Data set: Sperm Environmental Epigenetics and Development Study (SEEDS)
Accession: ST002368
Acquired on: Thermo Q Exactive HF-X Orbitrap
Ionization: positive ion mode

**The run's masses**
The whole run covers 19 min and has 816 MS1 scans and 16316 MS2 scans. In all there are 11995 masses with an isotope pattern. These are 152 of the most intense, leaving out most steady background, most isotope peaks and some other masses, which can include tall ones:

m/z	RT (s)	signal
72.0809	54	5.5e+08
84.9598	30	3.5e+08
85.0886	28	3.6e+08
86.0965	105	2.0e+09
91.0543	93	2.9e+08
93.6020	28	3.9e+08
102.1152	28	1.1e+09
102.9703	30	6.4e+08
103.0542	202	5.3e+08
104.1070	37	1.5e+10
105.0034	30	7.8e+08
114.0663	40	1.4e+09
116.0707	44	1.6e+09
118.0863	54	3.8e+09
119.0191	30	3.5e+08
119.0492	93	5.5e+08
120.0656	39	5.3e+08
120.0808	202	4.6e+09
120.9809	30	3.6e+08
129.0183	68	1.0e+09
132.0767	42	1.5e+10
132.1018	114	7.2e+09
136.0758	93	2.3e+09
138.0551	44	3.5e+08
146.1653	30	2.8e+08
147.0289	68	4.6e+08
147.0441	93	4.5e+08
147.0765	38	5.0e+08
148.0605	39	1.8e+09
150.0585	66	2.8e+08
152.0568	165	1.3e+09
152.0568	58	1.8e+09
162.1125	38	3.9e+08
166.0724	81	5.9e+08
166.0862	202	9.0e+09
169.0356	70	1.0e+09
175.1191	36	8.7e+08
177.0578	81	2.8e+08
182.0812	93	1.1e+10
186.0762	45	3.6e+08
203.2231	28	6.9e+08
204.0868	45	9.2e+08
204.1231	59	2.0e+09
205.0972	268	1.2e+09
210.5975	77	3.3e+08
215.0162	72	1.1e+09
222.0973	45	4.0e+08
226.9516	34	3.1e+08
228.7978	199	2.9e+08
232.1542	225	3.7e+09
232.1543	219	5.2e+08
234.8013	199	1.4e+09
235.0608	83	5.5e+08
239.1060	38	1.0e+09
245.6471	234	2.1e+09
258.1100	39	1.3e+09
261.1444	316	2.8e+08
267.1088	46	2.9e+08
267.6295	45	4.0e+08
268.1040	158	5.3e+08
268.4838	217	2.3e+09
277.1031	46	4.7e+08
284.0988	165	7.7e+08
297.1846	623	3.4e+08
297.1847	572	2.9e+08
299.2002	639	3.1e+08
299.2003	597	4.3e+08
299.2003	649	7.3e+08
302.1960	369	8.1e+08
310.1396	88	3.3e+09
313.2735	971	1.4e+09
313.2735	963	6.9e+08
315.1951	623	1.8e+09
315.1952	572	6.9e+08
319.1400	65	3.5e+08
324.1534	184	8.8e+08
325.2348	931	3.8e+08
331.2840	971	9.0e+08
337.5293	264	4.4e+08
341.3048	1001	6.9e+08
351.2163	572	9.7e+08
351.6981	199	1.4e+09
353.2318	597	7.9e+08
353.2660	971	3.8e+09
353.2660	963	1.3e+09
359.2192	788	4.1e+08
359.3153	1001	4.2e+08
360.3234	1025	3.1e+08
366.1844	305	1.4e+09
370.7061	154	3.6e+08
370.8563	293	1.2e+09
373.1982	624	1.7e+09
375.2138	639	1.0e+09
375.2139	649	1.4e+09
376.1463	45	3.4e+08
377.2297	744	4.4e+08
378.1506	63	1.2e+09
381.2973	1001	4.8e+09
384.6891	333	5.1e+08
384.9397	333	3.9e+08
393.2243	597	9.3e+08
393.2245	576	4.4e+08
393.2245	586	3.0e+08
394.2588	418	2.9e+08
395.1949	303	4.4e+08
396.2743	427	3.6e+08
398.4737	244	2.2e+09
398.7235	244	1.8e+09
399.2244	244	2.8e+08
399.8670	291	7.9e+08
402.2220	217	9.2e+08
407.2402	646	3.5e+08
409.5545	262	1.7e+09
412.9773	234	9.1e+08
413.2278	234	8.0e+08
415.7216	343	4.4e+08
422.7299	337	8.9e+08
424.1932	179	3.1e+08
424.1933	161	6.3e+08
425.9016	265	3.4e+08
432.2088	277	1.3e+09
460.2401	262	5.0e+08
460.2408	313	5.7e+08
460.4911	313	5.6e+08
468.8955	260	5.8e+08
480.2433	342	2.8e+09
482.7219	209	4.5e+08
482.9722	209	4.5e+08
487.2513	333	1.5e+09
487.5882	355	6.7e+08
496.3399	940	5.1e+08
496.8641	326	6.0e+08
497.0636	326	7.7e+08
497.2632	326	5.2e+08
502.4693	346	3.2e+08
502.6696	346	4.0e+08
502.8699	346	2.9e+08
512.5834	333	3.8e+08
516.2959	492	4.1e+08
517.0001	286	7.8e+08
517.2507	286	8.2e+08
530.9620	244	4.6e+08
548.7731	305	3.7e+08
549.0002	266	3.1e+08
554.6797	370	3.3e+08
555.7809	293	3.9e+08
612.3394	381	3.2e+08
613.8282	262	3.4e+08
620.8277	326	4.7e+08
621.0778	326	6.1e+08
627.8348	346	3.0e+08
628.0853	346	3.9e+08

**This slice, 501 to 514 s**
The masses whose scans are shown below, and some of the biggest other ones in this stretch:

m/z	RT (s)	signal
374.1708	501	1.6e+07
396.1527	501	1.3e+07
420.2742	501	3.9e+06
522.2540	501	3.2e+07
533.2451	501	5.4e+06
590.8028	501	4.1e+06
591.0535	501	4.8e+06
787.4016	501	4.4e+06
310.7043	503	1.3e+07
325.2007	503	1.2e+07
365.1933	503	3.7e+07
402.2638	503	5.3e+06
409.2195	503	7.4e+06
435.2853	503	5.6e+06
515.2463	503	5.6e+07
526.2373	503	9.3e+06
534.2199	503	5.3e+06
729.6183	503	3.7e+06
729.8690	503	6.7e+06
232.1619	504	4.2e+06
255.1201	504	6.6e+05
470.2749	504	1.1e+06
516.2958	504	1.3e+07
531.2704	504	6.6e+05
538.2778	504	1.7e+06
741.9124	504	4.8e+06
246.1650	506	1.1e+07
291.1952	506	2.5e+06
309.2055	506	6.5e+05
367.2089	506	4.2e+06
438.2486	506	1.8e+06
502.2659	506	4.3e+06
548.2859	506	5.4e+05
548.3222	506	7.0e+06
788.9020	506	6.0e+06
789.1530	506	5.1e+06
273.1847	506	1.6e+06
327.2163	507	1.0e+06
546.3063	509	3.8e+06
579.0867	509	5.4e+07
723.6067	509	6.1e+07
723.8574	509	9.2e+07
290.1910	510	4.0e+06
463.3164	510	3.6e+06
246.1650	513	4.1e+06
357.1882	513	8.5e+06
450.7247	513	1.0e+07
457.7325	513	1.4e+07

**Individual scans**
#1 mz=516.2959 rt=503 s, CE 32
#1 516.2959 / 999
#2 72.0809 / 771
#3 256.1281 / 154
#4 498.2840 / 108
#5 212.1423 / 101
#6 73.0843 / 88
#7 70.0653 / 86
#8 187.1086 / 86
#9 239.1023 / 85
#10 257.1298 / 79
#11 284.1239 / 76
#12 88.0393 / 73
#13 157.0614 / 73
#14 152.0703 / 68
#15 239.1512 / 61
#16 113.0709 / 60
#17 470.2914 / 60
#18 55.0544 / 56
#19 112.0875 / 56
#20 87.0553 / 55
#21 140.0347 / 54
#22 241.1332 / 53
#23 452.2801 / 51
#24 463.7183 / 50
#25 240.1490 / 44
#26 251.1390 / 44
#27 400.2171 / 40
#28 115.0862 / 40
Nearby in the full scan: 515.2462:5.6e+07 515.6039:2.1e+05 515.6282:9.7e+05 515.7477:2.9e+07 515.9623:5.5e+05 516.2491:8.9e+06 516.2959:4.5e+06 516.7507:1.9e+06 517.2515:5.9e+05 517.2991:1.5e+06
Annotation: Ion formula probably C29H42NO7+. Confidence 0.50. The spectrum may be mixed.
Ranked candidates for C29H41NO7 [M+H]+:
CCC(C)C(C(=O)O)N1Cc2c(cc(O)c3c2OC2(C3)C(C)CCC3C(C)(C)C(O)C(O)CC32C)C1=O: 0.12
not listed: 0.88
Annotated peaks:
55.0544 C4H7+
70.0653 C4H8N+
72.0809 C4H10N+
88.0393 C3H6NO2+
140.0347 C6H6NO3+
152.0703 C8H10NO2+
452.2801 C28H38NO4+ (CH2O2 + H2O lost)
470.2914 C28H40NO5+ (CH2O2 lost)
498.2840 C29H40NO6+ (H2O lost)
516.2959 C29H42NO7+ (precursor)

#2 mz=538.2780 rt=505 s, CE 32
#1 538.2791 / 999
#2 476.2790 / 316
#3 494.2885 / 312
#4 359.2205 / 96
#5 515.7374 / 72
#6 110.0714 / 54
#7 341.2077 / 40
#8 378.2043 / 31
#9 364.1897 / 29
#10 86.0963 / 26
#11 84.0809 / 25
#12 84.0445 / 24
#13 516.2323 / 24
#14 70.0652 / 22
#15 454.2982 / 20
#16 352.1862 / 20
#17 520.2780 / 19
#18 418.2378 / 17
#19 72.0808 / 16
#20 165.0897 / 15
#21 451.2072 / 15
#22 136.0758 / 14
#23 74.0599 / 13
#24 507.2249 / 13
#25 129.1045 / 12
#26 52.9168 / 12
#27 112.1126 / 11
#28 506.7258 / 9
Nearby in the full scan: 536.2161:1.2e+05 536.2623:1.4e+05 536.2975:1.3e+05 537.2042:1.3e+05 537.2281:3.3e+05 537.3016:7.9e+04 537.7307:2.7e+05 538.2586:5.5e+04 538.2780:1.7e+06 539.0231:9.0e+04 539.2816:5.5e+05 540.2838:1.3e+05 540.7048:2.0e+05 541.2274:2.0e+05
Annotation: Likely formula C29H41NO7 ([M+Na]+, ion C29H41NNaO7+). This ion alone may not settle the call. Confidence 0.73.
Annotated peaks:
70.0652 C4H8N+
72.0808 C4H10N+
74.0599 C3H8NO+
84.0445 C4H6NO+
84.0809 C5H10N+
86.0963 C5H12N+
136.0758 C8H10NO+
165.0897 C8H14NaO2+
341.2077 C20H30NaO3+
359.2205 C20H32NaO4+
378.2043 C22H29NNaO3+
418.2378 C27H32NO3+
476.2790 C28H39NNaO4+ (CH2O3 lost)
494.2885 C28H41NNaO5+ (CO2 lost)
538.2791 C29H41NNaO7+ (precursor)

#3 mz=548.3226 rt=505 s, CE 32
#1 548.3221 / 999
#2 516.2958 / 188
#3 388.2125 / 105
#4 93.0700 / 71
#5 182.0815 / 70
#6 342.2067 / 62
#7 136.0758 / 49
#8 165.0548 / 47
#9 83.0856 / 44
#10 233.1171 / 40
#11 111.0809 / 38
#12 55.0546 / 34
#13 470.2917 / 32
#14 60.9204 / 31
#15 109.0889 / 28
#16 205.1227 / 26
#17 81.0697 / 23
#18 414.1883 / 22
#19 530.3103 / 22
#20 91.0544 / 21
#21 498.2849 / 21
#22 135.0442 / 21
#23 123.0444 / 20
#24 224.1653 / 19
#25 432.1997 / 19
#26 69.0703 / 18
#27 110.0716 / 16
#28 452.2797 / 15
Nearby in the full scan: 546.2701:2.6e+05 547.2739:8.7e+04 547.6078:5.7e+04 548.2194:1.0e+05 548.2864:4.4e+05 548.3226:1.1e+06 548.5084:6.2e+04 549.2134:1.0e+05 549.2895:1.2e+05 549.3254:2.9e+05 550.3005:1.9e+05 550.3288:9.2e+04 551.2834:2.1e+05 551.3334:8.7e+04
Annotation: Likely formula C30H45NO8 ([M+H]+, ion C30H46NO8+). Confidence 0.74.
Annotated peaks:
55.0546 C4H7+
69.0703 C5H9+
81.0697 C6H9+
83.0856 C6H11+
91.0544 C7H7+
93.0700 C7H9+
111.0809 C7H11O+
123.0444 C7H7O2+
135.0442 C8H7O2+
136.0758 C8H10NO+
165.0548 C9H9O3+
182.0815 C9H12NO3+
205.1227 C13H17O2+
224.1653 C13H22NO2+
233.1171 C14H17O3+
342.2067 C21H28NO3+
388.2125 C22H30NO5+
452.2797 C28H38NO4+
470.2917 C28H40NO5+ (C2H6O3 lost)
498.2849 C29H40NO6+
516.2958 C29H42NO7+ (CH4O lost)
530.3103 C30H44NO7+ (H2O lost)
548.3221 C30H46NO8+ (precursor)

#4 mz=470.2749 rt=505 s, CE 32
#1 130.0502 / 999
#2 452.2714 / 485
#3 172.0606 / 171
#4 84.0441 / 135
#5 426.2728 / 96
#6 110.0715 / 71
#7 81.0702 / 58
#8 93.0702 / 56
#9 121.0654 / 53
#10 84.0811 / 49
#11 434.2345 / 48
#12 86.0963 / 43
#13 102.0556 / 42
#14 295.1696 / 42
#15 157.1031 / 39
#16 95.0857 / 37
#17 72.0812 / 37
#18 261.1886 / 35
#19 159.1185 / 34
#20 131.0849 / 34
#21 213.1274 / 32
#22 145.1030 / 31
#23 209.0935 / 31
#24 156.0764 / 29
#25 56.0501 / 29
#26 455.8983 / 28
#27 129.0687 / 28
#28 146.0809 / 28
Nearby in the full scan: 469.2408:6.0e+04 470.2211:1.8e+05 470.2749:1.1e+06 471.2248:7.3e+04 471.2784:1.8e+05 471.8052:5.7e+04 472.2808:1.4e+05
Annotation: Ion formula probably C24H40NO8+. Confidence 0.81.
Annotated peaks:
81.0702 C6H9+
84.0441 C4H6NO+
84.0811 C5H10N+
86.0963 C5H12N+
93.0702 C7H9+
102.0556 C4H8NO2+
121.0654 C8H9O+
130.0502 C5H8NO3+
172.0606 C7H10NO4+

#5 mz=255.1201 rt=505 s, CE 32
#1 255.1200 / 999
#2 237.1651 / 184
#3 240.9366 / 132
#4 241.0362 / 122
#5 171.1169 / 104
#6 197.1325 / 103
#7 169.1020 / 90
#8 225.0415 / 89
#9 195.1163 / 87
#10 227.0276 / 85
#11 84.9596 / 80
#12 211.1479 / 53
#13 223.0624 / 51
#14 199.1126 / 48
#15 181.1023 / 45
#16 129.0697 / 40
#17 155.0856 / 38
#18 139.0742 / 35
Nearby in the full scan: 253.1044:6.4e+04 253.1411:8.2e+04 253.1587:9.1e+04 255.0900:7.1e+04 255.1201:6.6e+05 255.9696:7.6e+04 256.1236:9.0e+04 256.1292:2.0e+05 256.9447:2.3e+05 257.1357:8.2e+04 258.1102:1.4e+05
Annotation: Fragments with one fitting formula: 171.1169 C13H15+, 169.1020 C13H13+, 155.0856 C12H11+, 129.0697 C10H9+. Formula: undetermined. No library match.

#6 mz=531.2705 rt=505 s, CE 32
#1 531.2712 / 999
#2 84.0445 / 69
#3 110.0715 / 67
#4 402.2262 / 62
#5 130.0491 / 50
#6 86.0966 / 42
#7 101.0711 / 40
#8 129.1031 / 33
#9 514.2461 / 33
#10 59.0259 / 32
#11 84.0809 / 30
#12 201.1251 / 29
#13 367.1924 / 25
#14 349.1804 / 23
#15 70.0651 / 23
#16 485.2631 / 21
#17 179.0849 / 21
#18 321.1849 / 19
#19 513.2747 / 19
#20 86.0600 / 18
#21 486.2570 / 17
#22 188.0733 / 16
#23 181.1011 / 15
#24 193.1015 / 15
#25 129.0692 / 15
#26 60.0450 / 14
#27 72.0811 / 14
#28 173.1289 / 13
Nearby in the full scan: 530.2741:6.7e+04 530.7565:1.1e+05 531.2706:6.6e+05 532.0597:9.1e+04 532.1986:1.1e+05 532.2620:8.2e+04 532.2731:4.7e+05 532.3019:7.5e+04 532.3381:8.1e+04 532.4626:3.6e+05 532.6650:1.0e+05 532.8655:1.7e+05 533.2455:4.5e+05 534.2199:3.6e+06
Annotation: Fragments with one fitting formula: 173.1289 C8H17N2O2+, 110.0715 C5H8N3+, 101.0711 C4H9N2O+, 86.0966 C5H12N+, 86.0600 C4H8NO+, 84.0809 C5H10N+, 84.0445 C4H6NO+, 72.0811 C4H10N+, 70.0651 C4H8N+, 60.0450 C2H6NO+. Formula: undetermined. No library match.

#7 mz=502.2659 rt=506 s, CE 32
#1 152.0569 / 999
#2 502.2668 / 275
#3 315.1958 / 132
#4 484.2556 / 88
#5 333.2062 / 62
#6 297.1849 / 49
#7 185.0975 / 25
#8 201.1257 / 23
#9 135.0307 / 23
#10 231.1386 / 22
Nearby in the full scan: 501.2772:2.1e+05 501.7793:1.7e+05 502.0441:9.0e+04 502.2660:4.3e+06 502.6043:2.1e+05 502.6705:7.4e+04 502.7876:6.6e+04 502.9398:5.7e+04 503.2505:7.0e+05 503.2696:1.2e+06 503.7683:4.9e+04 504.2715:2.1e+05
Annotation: Ion formula probably C25H36N5O6+. Confidence 0.66.
Ranked candidates for C25H35N5O6 [M+H]+:
O=C(CCCC=CCC1C(=O)CC(O)C1C=CC(O)CCCCCO)Nc1nc2[nH]cnc2c(=O)[nH]1 (in silico): 0.12
not listed: 0.88
Annotated peaks:
152.0569 C5H6N5O+
297.1849 C20H25O2+
315.1958 C20H27O3+
333.2062 C20H29O4+
484.2556 C25H34N5O5+ (H2O lost)
502.2668 C25H36N5O6+ (precursor)

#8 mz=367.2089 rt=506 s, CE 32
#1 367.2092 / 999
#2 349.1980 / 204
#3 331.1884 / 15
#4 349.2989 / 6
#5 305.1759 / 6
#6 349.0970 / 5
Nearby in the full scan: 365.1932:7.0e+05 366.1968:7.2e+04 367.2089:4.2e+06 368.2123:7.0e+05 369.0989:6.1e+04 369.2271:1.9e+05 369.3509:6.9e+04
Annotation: Likely formula C18H32O6 ([M+Na]+, ion C18H32NaO6+). Confidence 0.96.
Annotated peaks:
349.1980 C18H30NaO5+ (H2O lost)
367.2092 C18H32NaO6+ (precursor)

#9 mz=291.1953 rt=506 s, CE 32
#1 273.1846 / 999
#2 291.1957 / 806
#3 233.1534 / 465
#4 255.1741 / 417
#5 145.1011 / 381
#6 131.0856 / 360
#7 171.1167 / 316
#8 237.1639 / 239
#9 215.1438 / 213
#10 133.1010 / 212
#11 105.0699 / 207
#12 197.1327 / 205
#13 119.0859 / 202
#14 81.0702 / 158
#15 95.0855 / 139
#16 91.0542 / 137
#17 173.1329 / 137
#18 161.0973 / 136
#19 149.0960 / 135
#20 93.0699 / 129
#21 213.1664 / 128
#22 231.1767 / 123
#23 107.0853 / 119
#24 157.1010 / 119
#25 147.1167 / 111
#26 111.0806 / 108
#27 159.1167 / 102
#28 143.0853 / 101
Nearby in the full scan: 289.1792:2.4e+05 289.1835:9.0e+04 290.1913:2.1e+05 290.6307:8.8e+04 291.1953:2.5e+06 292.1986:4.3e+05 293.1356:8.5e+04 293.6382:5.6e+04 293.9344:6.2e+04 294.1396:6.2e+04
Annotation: Ion formula C18H27O3+; adduct and structure open. Confidence 1.00.
Annotated peaks:
81.0702 C6H9+
91.0542 C7H7+
93.0699 C7H9+
95.0855 C7H11+
105.0699 C8H9+
107.0853 C8H11+
111.0806 C7H11O+
119.0859 C9H11+
131.0856 C10H11+
133.1010 C10H13+
143.0853 C11H11+
145.1011 C11H13+
147.1167 C11H15+
149.0960 C10H13O+
157.1010 C12H13+
159.1167 C12H15+
171.1167 C13H15+
173.1329 C13H17+
197.1327 C15H17+
215.1438 C15H19O+ (C3H8O2 lost)
233.1534 C15H21O2+ (C3H6O lost)
237.1639 C18H21+ (3 H2O lost)
255.1741 C18H23O+ (2 H2O lost)
273.1846 C18H25O2+ (H2O lost)
291.1957 C18H27O3+ (precursor)

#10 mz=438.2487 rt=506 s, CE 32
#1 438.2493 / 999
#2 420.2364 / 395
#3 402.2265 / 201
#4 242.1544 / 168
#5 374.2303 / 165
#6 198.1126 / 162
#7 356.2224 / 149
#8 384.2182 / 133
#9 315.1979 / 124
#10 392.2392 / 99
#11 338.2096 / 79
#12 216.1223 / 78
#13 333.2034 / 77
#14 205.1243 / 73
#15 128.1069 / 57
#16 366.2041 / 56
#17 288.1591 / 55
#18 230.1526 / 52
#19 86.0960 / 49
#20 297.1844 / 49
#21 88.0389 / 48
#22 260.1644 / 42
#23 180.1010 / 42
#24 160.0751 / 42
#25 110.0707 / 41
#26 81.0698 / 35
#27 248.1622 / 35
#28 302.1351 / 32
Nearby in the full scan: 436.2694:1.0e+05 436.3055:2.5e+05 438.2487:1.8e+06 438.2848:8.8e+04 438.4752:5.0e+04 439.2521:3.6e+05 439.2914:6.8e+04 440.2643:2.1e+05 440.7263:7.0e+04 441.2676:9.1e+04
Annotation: Ion formula probably C23H36NO7+. A better scan would help confirm this. Confidence 0.89.
Annotated peaks:
81.0698 C6H9+
86.0960 C5H12N+
88.0389 C3H6NO2+
128.1069 C7H14NO+
160.0751 C10H10NO+
198.1126 C10H16NO3+
216.1223 C10H18NO4+
242.1544 C16H20NO+
260.1644 C16H22NO2+
288.1591 C17H22NO3+
297.1844 C20H25O2+
338.2096 C19H30O5+•
356.2224 C22H30NO3+
366.2041 C20H30O6+•
384.2182 C23H30NO4+ (3 H2O lost)
402.2265 C23H32NO5+ (2 H2O lost)
438.2493 C23H36NO7+ (precursor)

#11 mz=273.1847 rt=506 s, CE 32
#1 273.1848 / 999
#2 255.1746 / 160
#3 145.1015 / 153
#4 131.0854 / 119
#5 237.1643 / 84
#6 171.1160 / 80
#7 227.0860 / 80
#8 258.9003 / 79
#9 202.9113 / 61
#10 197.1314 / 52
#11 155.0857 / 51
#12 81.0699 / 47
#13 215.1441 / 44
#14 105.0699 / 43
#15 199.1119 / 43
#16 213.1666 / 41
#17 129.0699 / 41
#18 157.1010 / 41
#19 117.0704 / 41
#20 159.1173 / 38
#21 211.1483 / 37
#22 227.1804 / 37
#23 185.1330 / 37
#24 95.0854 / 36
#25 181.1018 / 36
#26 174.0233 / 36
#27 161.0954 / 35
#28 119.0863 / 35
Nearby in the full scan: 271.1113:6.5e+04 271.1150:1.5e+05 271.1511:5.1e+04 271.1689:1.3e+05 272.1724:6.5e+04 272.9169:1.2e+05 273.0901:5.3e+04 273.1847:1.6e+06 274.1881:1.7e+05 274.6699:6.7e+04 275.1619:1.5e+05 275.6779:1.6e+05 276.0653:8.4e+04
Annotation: Ion formula C18H25O2+; adduct and structure open. Confidence 1.00.
Annotated peaks:
81.0699 C6H9+
95.0854 C7H11+
105.0699 C8H9+
117.0704 C9H9+
119.0863 C9H11+
129.0699 C10H9+
131.0854 C10H11+
145.1015 C11H13+
155.0857 C12H11+
157.1010 C12H13+
159.1173 C12H15+
161.0954 C11H13O+
171.1160 C13H15+
185.1330 C14H17+ (C4H8O2 lost)
199.1119 C14H15O+ (C4H10O lost)
211.1483 C16H19+ (C2H6O2 lost)
215.1441 C15H19O+ (C3H6O lost)
227.1804 C17H23+ (CH2O2 lost)
237.1643 C18H21+ (2 H2O lost)
255.1746 C18H23O+ (H2O lost)
273.1848 C18H25O2+ (precursor)

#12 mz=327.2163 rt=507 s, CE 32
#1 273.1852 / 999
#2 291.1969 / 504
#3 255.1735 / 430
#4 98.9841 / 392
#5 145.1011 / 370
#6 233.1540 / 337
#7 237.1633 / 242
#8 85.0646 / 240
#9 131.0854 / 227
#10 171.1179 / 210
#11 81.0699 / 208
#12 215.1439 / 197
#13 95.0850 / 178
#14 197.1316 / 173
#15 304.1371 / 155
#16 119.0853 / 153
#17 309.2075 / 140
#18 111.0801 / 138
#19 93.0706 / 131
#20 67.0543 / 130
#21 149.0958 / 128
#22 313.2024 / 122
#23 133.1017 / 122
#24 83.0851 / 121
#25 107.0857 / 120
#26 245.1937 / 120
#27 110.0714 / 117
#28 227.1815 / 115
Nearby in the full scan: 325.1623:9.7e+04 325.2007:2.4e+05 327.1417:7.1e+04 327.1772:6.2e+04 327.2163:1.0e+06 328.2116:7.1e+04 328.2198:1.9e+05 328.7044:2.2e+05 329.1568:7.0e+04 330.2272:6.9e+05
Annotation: Likely formula C18H30O5 ([M+H]+, ion C18H31O5+). Confidence 0.90.
Annotated peaks:
67.0543 C5H7+
81.0699 C6H9+
83.0851 C6H11+
85.0646 C5H9O+
93.0706 C7H9+
95.0850 C7H11+
107.0857 C8H11+
111.0801 C7H11O+
119.0853 C9H11+
131.0854 C10H11+
133.1017 C10H13+
145.1011 C11H13+
149.0958 C10H13O+
171.1179 C13H15+
215.1439 C15H19O+
233.1540 C15H21O2+
237.1633 C18H21+
273.1852 C18H25O2+ (3 H2O lost)
313.2024 C17H29O5+ (CH2 lost)

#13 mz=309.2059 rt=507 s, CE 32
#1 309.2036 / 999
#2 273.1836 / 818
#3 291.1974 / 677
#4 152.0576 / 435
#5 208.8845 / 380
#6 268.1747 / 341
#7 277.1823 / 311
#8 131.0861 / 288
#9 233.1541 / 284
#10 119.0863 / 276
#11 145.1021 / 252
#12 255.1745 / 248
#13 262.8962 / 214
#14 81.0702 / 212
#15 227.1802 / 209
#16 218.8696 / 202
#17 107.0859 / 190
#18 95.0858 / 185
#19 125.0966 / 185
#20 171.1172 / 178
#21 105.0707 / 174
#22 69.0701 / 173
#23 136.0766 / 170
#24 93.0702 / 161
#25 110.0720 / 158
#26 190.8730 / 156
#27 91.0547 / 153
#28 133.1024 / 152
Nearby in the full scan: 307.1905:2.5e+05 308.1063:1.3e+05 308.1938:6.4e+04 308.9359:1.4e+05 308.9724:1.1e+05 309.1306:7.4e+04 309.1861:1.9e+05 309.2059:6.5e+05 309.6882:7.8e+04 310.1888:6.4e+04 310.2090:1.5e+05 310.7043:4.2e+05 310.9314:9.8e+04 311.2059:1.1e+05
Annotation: Precursor loses 3 H2O to 255.1745. Fragments with one fitting formula: 131.0861 C10H11+, 125.0966 C8H13O+, 107.0859 C8H11+, 95.0858 C7H11+, 93.0702 C7H9+, 91.0547 C7H7+, 81.0702 C6H9+, 69.0701 C5H9+. Formula: undetermined. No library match.

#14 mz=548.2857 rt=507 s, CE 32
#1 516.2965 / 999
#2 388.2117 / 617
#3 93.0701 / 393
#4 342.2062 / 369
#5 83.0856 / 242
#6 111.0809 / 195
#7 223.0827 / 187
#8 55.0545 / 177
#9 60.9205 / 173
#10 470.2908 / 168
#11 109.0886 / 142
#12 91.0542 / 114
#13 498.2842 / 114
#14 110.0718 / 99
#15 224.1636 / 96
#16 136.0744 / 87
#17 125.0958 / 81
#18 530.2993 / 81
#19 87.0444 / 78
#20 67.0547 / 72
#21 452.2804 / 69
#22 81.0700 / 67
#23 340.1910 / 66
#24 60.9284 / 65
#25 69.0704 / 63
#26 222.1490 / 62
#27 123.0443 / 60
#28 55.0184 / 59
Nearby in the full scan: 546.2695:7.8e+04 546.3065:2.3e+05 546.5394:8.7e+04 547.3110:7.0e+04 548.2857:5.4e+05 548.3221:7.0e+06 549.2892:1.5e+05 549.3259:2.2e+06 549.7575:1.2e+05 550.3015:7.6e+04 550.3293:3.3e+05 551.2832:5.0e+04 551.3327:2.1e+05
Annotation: Ion formula probably C29H42NO9+. Confidence 0.51. The spectrum may be mixed.
Annotated peaks:
55.0184 C3H3O+
55.0545 C4H7+
67.0547 C5H7+
69.0704 C5H9+
81.0700 C6H9+
83.0856 C6H11+
87.0444 C4H7O2+
91.0542 C7H7+
93.0701 C7H9+
111.0809 C7H11O+
123.0443 C7H7O2+
125.0958 C8H13O+
222.1490 C13H20NO2+
340.1910 C21H26NO3+
342.2062 C21H28NO3+
388.2117 C22H30NO5+
452.2804 C28H38NO4+ (CH4O5 lost)
470.2908 C28H40NO5+ (CH2O4 lost)

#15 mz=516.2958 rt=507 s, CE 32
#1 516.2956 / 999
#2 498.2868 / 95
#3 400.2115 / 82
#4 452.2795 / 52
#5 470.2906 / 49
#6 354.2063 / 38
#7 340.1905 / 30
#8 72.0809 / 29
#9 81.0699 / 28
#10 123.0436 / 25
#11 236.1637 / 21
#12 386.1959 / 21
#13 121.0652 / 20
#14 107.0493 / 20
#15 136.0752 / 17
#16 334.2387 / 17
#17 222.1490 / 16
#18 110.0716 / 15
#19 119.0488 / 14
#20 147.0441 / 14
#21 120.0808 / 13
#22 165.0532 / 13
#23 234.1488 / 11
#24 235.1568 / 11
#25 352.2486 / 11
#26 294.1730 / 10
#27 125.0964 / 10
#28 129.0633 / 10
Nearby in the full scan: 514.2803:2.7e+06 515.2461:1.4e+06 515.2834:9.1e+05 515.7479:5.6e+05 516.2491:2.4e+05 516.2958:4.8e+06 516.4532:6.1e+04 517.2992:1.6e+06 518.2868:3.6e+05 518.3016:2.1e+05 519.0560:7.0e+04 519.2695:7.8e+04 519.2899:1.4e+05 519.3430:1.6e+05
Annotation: Elutes with scan 2, and together they fit one molecule, C29H41NO7, as [M+Na]+ there and [M+H]+ here. So this ion is probably C29H42NO7+.
Annotated peaks:
72.0809 C4H10N+
81.0699 C6H9+
107.0493 C7H7O+
119.0488 C8H7O+
120.0808 C8H10N+
121.0652 C8H9O+
123.0436 C7H7O2+
125.0964 C8H13O+
136.0752 C8H10NO+
147.0441 C9H7O2+
222.1490 C13H20NO2+
234.1488 C14H20NO2+
235.1568 C14H21NO2+•
236.1637 C14H22NO2+
334.2387 C20H32NO3+
340.1905 C21H26NO3+
352.2486 C20H34NO4+
354.2063 C22H28NO3+
386.1959 C22H28NO5+
400.2115 C23H30NO5+
452.2795 C28H38NO4+ (CH2O2 + H2O lost)
470.2906 C28H40NO5+ (CH2O2 lost)
498.2868 C29H40NO6+ (H2O lost)
516.2956 C29H42NO7+ (precursor)

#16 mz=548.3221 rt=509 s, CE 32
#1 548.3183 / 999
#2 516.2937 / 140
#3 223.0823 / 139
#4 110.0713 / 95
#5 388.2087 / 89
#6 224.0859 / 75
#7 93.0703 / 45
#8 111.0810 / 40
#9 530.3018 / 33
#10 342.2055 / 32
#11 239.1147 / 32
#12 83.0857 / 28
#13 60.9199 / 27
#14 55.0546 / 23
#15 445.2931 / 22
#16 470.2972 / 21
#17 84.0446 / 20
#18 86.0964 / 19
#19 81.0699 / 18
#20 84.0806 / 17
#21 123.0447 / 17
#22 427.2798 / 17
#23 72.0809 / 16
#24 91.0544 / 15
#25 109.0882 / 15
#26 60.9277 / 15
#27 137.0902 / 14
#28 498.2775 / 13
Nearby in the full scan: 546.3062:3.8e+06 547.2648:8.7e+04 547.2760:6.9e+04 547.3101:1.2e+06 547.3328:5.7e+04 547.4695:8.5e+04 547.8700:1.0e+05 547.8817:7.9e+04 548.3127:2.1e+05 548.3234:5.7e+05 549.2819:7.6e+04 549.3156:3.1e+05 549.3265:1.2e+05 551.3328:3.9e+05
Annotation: Fragments with one fitting formula: 123.0447 C7H7O2+, 111.0810 C7H11O+, 110.0713 C5H8N3+, 93.0703 C7H9+, 91.0544 C7H7+, 86.0964 C5H12N+, 84.0806 C5H10N+, 84.0446 C4H6NO+, 83.0857 C6H11+, 81.0699 C6H9+, 72.0809 C4H10N+, 55.0546 C4H7+. Formula: undetermined. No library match.

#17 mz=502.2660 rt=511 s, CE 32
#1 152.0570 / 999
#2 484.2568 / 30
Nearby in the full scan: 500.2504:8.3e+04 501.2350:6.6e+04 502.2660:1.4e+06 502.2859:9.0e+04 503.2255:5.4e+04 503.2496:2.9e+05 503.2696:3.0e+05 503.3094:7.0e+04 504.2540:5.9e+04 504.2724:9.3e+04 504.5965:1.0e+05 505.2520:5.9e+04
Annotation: Ion formula probably C25H36N5O6+. Confidence 0.66.
Ranked candidates for C25H35N5O6 [M+H]+:
O=C(CCCC=CCC1C(=O)CC(O)C1C=CC(O)CCCCCO)Nc1nc2[nH]cnc2c(=O)[nH]1 (in silico): 0.12
not listed: 0.88
Annotated peaks:
152.0570 C5H6N5O+

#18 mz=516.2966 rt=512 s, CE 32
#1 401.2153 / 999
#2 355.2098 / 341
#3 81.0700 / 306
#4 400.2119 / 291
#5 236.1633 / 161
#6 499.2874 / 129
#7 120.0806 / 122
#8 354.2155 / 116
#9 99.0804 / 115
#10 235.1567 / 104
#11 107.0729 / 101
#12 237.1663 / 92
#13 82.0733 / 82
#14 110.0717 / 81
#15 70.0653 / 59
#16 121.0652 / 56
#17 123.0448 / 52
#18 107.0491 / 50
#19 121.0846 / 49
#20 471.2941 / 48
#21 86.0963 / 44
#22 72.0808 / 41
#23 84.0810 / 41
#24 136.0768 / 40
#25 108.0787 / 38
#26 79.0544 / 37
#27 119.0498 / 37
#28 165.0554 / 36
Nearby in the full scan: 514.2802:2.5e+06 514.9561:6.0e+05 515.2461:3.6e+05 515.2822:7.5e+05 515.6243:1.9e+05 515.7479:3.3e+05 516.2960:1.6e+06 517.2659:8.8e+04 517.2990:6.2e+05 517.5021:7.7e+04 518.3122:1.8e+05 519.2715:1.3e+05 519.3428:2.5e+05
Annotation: Comes out with scan 2, and the two masses fit one molecule, C29H41NO7, as [M+Na]+ there and [M+H]+ here. That would make the ion C29H42NO7+.

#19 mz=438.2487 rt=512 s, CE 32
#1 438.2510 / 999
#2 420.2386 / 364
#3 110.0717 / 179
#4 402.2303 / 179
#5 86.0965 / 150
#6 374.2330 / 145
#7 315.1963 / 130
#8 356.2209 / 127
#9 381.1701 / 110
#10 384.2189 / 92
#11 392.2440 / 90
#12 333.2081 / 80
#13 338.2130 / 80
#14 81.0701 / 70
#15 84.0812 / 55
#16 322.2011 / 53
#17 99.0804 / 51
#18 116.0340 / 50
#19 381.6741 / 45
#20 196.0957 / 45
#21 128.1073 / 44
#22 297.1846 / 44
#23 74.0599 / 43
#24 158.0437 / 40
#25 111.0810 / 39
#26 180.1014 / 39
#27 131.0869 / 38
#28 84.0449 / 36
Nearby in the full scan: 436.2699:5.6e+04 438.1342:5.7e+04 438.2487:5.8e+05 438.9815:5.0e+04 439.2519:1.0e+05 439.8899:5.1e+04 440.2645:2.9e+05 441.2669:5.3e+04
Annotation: Ion formula probably C23H36NO7+. Confidence 0.59.
Annotated peaks:
74.0599 C3H8NO+
81.0701 C6H9+
84.0449 C4H6NO+
84.0812 C5H10N+
86.0965 C5H12N+
99.0804 C6H11O+
111.0810 C7H11O+
116.0340 C4H6NO3+
128.1073 C7H14NO+
180.1014 C10H14NO2+
297.1846 C20H25O2+
315.1963 C20H27O3+
322.2011 C18H28NO4+
338.2130 C22H28NO2+
356.2209 C19H32O6+•
374.2330 C22H32NO4+ (CH2O2 + H2O lost)
392.2440 C22H34NO5+ (CH2O2 lost)
420.2386 C23H34NO6+ (H2O lost)
438.2510 C23H36NO7+ (precursor)

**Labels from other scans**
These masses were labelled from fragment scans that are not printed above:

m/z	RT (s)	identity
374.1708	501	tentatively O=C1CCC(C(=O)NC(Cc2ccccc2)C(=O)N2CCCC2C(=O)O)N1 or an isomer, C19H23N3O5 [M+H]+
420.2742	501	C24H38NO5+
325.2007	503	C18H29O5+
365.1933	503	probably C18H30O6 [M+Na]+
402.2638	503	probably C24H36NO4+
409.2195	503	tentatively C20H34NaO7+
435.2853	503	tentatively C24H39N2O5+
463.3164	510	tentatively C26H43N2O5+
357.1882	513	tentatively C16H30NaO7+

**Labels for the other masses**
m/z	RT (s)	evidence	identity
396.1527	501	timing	probably [M+Na]+ of the molecule that gives 374.1708 (C19H23N3O5)
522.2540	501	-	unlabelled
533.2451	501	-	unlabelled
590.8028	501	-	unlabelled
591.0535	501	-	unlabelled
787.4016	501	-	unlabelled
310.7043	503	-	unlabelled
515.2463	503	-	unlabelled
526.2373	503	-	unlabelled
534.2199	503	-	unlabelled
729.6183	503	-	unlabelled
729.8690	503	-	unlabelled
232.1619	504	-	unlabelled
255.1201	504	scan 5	unlabelled
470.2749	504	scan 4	tentatively C24H40NO8+
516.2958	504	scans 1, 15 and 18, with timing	probably [M+H]+ of the molecule that gives 538.2778 (C29H41NO7)
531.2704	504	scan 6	unlabelled
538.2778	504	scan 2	probably C29H41NO7 [M+Na]+
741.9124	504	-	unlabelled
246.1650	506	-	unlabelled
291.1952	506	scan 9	C18H27O3+
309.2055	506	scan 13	unlabelled
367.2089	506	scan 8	probably C18H32O6 [M+Na]+
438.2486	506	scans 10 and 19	tentatively C23H36NO7+
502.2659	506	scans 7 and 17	tentatively C25H36N5O6+
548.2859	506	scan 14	tentatively C29H42NO9+ (the spectrum may be mixed)
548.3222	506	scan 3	probably C30H45NO8 [M+H]+
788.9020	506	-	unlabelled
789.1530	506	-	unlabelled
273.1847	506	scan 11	C18H25O2+
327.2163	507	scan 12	probably C18H30O5 [M+H]+
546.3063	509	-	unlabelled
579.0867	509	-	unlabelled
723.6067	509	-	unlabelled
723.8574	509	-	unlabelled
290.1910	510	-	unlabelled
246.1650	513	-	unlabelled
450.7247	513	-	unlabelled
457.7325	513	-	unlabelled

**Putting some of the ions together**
- At 501 s, 2 masses probably come from one molecule, tentatively O=C1CCC(C(=O)NC(Cc2ccccc2)C(=O)N2CCCC2C(=O)O)N1 or an isomer (C19H23N3O5): 374.1708 [M+H]+ and 396.1527 [M+Na]+.
- At 504 s, 2 masses probably come from one molecule, C29H41NO7: 538.2778 [M+Na]+ and 516.2958 [M+H]+.